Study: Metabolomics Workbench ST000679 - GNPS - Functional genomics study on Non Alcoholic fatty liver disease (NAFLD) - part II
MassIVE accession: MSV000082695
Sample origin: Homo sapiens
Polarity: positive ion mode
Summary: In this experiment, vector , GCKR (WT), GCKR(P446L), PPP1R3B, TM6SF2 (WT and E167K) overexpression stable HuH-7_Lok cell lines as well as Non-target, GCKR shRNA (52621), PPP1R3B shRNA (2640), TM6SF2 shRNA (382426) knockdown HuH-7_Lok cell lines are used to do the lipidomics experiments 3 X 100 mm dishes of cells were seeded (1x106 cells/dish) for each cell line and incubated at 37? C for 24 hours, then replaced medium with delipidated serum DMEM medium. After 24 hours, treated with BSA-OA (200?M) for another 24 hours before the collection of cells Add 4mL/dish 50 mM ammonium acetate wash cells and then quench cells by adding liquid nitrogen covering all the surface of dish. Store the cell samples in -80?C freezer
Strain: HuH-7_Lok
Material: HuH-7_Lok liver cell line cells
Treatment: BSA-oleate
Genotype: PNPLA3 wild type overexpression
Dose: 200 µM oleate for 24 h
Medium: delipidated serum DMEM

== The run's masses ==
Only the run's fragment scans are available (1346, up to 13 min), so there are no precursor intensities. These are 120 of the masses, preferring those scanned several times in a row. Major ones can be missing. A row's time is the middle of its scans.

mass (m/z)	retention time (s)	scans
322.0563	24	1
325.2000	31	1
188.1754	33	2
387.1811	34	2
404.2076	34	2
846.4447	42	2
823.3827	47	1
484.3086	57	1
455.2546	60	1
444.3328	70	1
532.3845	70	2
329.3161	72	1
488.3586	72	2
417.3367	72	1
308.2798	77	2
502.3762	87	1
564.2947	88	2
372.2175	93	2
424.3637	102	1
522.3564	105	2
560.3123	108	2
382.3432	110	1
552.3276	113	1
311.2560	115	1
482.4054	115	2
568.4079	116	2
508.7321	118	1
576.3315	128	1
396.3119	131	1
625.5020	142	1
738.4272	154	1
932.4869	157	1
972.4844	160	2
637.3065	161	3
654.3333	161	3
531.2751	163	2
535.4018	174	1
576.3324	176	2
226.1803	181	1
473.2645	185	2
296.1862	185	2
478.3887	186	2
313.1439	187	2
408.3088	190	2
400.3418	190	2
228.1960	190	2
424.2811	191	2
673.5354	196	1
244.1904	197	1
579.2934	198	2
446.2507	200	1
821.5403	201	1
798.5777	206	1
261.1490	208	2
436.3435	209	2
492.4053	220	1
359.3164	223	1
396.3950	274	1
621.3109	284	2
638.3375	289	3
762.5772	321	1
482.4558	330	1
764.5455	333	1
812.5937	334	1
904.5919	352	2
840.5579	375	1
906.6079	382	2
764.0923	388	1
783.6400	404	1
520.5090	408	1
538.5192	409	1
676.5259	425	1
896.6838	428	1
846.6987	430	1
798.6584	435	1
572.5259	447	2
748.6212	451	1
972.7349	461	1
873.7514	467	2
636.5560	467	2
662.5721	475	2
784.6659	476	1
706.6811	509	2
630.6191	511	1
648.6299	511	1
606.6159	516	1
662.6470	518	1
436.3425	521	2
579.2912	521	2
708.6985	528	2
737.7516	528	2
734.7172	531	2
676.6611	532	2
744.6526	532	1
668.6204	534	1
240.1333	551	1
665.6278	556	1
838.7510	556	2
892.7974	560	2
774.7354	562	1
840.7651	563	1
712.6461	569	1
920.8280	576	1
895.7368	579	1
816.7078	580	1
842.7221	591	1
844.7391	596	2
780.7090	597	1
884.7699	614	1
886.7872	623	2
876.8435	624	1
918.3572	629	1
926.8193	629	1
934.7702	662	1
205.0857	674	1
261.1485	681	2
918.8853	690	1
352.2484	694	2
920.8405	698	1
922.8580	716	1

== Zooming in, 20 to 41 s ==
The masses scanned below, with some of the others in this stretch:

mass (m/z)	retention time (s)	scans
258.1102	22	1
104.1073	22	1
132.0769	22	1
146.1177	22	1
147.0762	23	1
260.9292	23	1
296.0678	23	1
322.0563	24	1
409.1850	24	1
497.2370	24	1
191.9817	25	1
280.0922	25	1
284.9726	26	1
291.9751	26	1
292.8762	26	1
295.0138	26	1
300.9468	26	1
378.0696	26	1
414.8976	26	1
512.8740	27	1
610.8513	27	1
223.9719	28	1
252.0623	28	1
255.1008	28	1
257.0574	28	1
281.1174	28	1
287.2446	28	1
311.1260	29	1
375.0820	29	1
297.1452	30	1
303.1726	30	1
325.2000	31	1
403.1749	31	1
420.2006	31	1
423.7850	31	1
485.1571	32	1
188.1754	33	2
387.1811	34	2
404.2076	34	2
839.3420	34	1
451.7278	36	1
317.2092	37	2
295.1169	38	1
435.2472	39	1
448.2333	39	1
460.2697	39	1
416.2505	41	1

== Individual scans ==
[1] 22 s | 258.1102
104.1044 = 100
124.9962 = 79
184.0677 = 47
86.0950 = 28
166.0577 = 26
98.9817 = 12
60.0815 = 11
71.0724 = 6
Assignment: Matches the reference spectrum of Glycero-3-phosphocholine. Formula C8H20NO6P, ion [M+H]+, structure C[N+](C)(C)CCOP(=O)([O-])OCC(O)CO.
Peak formulas, by exact mass: m/z 60.0815 C3H10N+ protonated trimethylamine

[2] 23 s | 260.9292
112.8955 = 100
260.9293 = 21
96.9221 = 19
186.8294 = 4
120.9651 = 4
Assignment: Likely inorganic or metal-containing ion.

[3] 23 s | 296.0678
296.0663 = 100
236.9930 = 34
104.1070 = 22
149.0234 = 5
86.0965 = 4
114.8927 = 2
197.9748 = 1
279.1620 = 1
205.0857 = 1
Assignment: Tentatively Glycero-3-phosphocholine, C[N+](C)(C)CCOP(=O)([O-])OCC(O)CO (C8H20NO6P, [M+K]+). A better scan would help confirm this.
Chance of each structure for C8H20NO6P [M+K]+: Glycero-3-phosphocholine, C[N+](C)(C)CCOP(=O)([O-])OCC(O)CO, p=65%; none of these, p=35%
Peak formulas, by exact mass: m/z 86.0965 C5H12N+; m/z 104.1070 C5H14NO+; m/z 236.9930 C5H11KO6P+ loss of C3H9N; m/z 296.0663 C8H20KNO6P+ precursor

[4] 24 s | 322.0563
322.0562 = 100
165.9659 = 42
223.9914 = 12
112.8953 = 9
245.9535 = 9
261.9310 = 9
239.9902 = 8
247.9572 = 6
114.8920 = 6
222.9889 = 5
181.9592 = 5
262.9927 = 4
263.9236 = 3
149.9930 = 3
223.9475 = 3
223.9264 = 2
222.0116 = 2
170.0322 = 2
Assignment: Likely inorganic or metal-containing ion.

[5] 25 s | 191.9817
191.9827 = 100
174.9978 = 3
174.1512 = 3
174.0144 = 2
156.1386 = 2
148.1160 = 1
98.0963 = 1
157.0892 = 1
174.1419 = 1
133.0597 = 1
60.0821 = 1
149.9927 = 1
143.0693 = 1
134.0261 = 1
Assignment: No confident formula. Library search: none.

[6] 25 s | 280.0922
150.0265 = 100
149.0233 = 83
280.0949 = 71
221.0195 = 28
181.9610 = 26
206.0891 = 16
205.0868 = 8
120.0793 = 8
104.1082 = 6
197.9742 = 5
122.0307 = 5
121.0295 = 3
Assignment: Elutes with scan 1, and the two masses fit one molecule, C8H20NO6P, as [M+H]+ there and [M+Na]+ here. Going by this scan only: Mass differences fit C3H9N to 221.0195. Candidate ion formulas, none certain: C12H14N3O5+ 0.20. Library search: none.

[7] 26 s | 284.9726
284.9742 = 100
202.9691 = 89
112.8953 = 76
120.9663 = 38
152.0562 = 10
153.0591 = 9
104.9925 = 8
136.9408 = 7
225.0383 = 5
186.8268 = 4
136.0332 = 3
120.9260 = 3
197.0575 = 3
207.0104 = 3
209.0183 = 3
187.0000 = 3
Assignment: Likely inorganic or metal-containing ion.

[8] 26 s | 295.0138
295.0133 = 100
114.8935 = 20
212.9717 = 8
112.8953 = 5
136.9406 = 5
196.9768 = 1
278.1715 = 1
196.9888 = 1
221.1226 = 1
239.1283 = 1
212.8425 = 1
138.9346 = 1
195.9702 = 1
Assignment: Likely inorganic or metal-containing ion.

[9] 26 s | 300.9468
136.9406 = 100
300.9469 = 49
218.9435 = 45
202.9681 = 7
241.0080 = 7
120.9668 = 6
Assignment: Likely inorganic or metal-containing ion.

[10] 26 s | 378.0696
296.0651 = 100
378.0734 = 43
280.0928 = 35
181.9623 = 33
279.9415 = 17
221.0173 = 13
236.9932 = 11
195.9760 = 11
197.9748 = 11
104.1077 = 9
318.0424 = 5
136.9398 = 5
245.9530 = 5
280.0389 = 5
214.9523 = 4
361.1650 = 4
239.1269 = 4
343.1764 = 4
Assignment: Mass differences fit H3PO4 to 280.0928. By mass alone: 104.1077 C5H14NO+. No confident formula. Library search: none.

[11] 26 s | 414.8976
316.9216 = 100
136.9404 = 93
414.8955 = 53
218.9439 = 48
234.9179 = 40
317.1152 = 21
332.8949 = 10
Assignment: Likely inorganic or metal-containing ion.

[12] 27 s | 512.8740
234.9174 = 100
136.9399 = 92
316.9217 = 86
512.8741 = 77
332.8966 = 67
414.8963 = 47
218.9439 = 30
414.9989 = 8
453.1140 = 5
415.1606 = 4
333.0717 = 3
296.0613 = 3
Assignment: Likely inorganic or metal-containing ion.

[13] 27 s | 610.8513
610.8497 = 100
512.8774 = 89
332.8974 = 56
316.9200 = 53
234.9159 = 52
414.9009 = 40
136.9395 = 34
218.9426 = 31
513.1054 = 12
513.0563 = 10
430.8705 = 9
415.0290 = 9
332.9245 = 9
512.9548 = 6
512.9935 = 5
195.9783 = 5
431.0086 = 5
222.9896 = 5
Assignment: Likely inorganic or metal-containing ion.

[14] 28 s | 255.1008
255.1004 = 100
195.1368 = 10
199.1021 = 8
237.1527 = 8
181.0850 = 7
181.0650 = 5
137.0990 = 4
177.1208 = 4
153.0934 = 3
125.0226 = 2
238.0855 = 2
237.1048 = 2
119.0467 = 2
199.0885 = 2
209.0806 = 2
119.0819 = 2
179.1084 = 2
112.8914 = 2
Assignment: Ion formula probably C16H15O3+. The call may need more than this one scan.

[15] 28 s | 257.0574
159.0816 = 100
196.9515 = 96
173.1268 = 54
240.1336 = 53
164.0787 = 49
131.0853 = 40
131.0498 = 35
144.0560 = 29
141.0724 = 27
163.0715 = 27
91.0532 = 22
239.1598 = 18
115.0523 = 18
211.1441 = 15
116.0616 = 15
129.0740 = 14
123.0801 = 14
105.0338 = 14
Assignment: By mass alone: 131.0853 C10H11+. No confident formula. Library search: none.

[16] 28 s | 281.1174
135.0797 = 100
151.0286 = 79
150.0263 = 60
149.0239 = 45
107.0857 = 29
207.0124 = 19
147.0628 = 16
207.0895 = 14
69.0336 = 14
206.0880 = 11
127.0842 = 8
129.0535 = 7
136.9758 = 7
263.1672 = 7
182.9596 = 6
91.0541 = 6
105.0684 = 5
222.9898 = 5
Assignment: By mass alone: 107.0857 C8H11+, 91.0541 C7H7+, 69.0336 C4H5O+. No confident formula. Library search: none.

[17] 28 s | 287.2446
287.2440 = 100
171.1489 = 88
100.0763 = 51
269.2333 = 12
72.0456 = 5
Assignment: [M+H]+ of C14H30N4O2, probably N1,N12-Diacetylspermine, CC(=O)NCCCNCCCCNCCCNC(C)=O. Class: Carboximidic acids and derivatives.
Chance of each structure for C14H30N4O2 [M+H]+: N1,N12-Diacetylspermine, CC(=O)NCCCNCCCCNCCCNC(C)=O, p=72%; none of these, p=28%
Peak formulas, by exact mass: m/z 100.0763 C5H10NO+ (piece *CCCNC(C)=O); m/z 171.1489 C9H19N2O+ (piece *CCCCNCCCNC(C)=O); m/z 269.2333 C14H29N4O+ loss of H2O; m/z 287.2440 C14H31N4O2+ precursor

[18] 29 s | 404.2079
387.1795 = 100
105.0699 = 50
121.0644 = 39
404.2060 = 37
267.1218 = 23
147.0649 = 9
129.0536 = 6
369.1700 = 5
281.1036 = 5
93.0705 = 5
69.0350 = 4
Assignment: Ion C22H30NO6+, likely [M+NH4]+ of C22H26O6; structure open.
Chance of each structure for C22H26O6 [M+NH4]+: Cc1ccc(C2OC3COC(c4ccc(C)cc4)OC3C(C(O)CO)O2)cc1, p=47%; Cc1cccc(C2OC3COC(c4cccc(C)c4)OC3C(C(O)CO)O2)c1, p=6%; Cc1ccccc1C1OC2COC(c3ccccc3C)OC2C(C(O)CO)O1, p=5%; Cc1ccc(C2OCC(C3OC(c4ccc(C)cc4)OC3C(O)CO)O2)cc1, p=4%; none of these, p=38%
Peak formulas, by exact mass: m/z 93.0705 C7H9+; m/z 105.0699 C8H9+; m/z 121.0644 C8H9O+; m/z 147.0649 C6H11O4+; m/z 267.1218 C14H19O5+; m/z 369.1700 C22H25O5+ loss of H2O + NH3; m/z 387.1795 C22H27O6+ loss of NH3; m/z 404.2060 C22H30NO6+ precursor

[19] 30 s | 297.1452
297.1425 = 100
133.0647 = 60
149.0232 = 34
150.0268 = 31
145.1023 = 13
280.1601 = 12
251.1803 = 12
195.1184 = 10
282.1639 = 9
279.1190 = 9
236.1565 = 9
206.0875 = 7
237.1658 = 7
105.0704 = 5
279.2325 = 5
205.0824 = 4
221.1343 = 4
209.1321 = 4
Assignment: Ion formula probably C14H21N2O5+. The call may need more than this one scan.
Peak formulas, by exact mass: m/z 105.0704 C8H9+; m/z 133.0647 C9H9O+; m/z 149.0232 C8H5O3+; m/z 205.0824 C7H13N2O5+ loss of C7H8; m/z 297.1425 C14H21N2O5+ precursor

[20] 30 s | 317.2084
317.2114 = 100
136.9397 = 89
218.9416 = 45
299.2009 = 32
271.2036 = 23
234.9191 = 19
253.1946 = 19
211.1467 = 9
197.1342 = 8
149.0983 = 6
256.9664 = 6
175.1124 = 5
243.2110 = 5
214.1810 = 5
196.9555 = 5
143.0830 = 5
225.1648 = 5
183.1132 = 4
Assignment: Ion formula probably C15H29N2O5+. The call may need more than this one scan.

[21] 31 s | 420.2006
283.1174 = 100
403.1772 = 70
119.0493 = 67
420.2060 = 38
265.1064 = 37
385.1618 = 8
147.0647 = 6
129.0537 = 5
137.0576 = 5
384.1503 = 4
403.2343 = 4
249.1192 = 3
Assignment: Candidate ion formulas, none certain: C22H30NO7+ 0.43. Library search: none.

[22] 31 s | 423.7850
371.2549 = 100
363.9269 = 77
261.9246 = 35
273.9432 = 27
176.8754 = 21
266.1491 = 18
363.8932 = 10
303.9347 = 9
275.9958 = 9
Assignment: Likely inorganic or metal-containing ion.

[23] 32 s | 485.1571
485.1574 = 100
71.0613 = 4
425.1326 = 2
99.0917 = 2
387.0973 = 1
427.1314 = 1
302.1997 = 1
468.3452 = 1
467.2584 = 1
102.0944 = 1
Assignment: By mass alone: 99.0917 C5H11N2+, 71.0613 C3H7N2+. No confident formula. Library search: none.

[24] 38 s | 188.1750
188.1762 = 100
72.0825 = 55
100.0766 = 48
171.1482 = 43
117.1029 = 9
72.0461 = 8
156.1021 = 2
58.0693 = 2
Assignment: N1-Acetylspermidine, C9H21N3O, [M+H]+, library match (level 2). SMILES CC(=O)NCCCNCCCCN.
Peak formulas, by exact mass: m/z 100.0766 C5H10NO+ (piece *CCCNC(C)=O); m/z 117.1029 C5H13N2O+ (piece *NCCCNC(C)=O); m/z 171.1482 C9H19N2O+ loss of NH3; m/z 188.1762 C9H22N3O+ precursor

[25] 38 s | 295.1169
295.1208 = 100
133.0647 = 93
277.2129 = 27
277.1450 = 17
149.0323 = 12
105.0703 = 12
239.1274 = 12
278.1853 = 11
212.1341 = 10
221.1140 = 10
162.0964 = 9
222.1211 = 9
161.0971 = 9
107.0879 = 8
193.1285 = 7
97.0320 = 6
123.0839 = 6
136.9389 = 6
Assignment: Mass differences fit C6H10O5 to 133.0647. By mass alone: 105.0703 C8H9+. No confident formula. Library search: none.

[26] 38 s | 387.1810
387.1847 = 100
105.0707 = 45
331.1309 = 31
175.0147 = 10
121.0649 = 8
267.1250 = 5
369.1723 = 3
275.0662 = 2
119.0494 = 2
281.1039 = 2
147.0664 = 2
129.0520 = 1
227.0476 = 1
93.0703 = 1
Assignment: Elutes with scan 18, and the two masses fit one molecule, C22H26O6, as [M+NH4]+ there and [M+H]+ here. Without that clue: By mass alone: 121.0649 C8H9O+, 105.0707 C8H9+. No confident formula. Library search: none.

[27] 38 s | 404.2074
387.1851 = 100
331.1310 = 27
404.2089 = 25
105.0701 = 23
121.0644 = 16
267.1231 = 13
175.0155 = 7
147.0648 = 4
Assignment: Ion formula probably C22H30NO6+.

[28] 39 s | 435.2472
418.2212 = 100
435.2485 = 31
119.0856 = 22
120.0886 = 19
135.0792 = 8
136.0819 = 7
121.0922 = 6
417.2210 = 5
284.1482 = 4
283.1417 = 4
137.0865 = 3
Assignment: Mass differences fit NH3 to 418.2212. By mass alone: 119.0856 C9H11+. Candidate ion formulas, none certain: C21H36N2NaO6+ 0.34. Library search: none.

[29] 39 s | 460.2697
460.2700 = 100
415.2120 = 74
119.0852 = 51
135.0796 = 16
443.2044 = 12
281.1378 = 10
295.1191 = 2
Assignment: Ion formula probably C26H38NO6+.
Peak formulas, by exact mass: m/z 119.0852 C9H11+; m/z 135.0796 C9H11O+; m/z 281.1378 C15H21O5+; m/z 415.2120 C24H31O6+ loss of C2H7N; m/z 460.2700 C26H38NO6+ precursor

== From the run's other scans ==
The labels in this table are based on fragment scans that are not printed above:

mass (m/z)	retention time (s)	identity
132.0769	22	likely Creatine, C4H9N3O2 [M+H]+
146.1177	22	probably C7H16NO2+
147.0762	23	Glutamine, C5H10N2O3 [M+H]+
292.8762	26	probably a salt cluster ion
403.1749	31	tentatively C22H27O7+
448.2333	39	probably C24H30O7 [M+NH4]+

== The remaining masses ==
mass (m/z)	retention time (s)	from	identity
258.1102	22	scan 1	putatively Glycero-3-phosphocholine, C8H20NO6P [M+H]+
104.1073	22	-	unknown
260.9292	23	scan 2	probably an inorganic or metal-containing ion
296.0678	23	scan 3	tentatively Glycero-3-phosphocholine, C8H20NO6P [M+K]+
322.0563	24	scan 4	probably an inorganic or metal-containing ion
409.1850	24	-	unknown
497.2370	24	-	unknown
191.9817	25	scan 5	unknown
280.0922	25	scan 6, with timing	probably [M+Na]+ of the molecule that gives 258.1102 (putatively Glycero-3-phosphocholine)
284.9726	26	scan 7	probably an inorganic or metal-containing ion
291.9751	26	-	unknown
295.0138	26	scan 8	probably an inorganic or metal-containing ion
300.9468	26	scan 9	probably an inorganic or metal-containing ion
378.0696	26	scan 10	unknown
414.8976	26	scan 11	probably an inorganic or metal-containing ion
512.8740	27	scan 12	probably an inorganic or metal-containing ion
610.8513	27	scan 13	probably an inorganic or metal-containing ion
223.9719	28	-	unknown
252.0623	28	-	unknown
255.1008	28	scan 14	tentatively C16H15O3+
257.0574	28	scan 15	unknown
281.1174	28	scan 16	unknown
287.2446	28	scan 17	likely N1,N12-Diacetylspermine, C14H30N4O2 [M+H]+
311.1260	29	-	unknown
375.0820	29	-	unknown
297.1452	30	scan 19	tentatively C14H21N2O5+
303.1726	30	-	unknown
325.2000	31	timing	probably [M+K]+ of the molecule that gives 287.2446 (likely N1,N12-Diacetylspermine)
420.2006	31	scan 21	unknown
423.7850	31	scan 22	probably an inorganic or metal-containing ion
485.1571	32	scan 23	unknown
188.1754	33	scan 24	putatively N1-Acetylspermidine, C9H21N3O [M+H]+
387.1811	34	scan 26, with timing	probably [M+H]+ of the molecule that gives 404.2076 (C22H26O6)
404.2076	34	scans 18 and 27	probably C22H26O6 [M+NH4]+
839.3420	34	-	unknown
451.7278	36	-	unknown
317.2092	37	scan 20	tentatively C15H29N2O5+
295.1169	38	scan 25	unknown
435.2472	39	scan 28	unknown
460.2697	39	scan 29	tentatively C26H38NO6+
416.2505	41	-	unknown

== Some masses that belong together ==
- At 22 s, 2 masses probably come from one molecule, putatively Glycero-3-phosphocholine (C8H20NO6P): 258.1102 [M+H]+ and 280.0922 [M+Na]+.
- At 28 s, 2 masses probably come from one molecule, likely N1,N12-Diacetylspermine (C14H30N4O2): 287.2446 [M+H]+ and 325.2000 [M+K]+.
- At 34 s, 2 masses probably come from one molecule, C22H26O6: 404.2076 [M+NH4]+ and 387.1811 [M+H]+.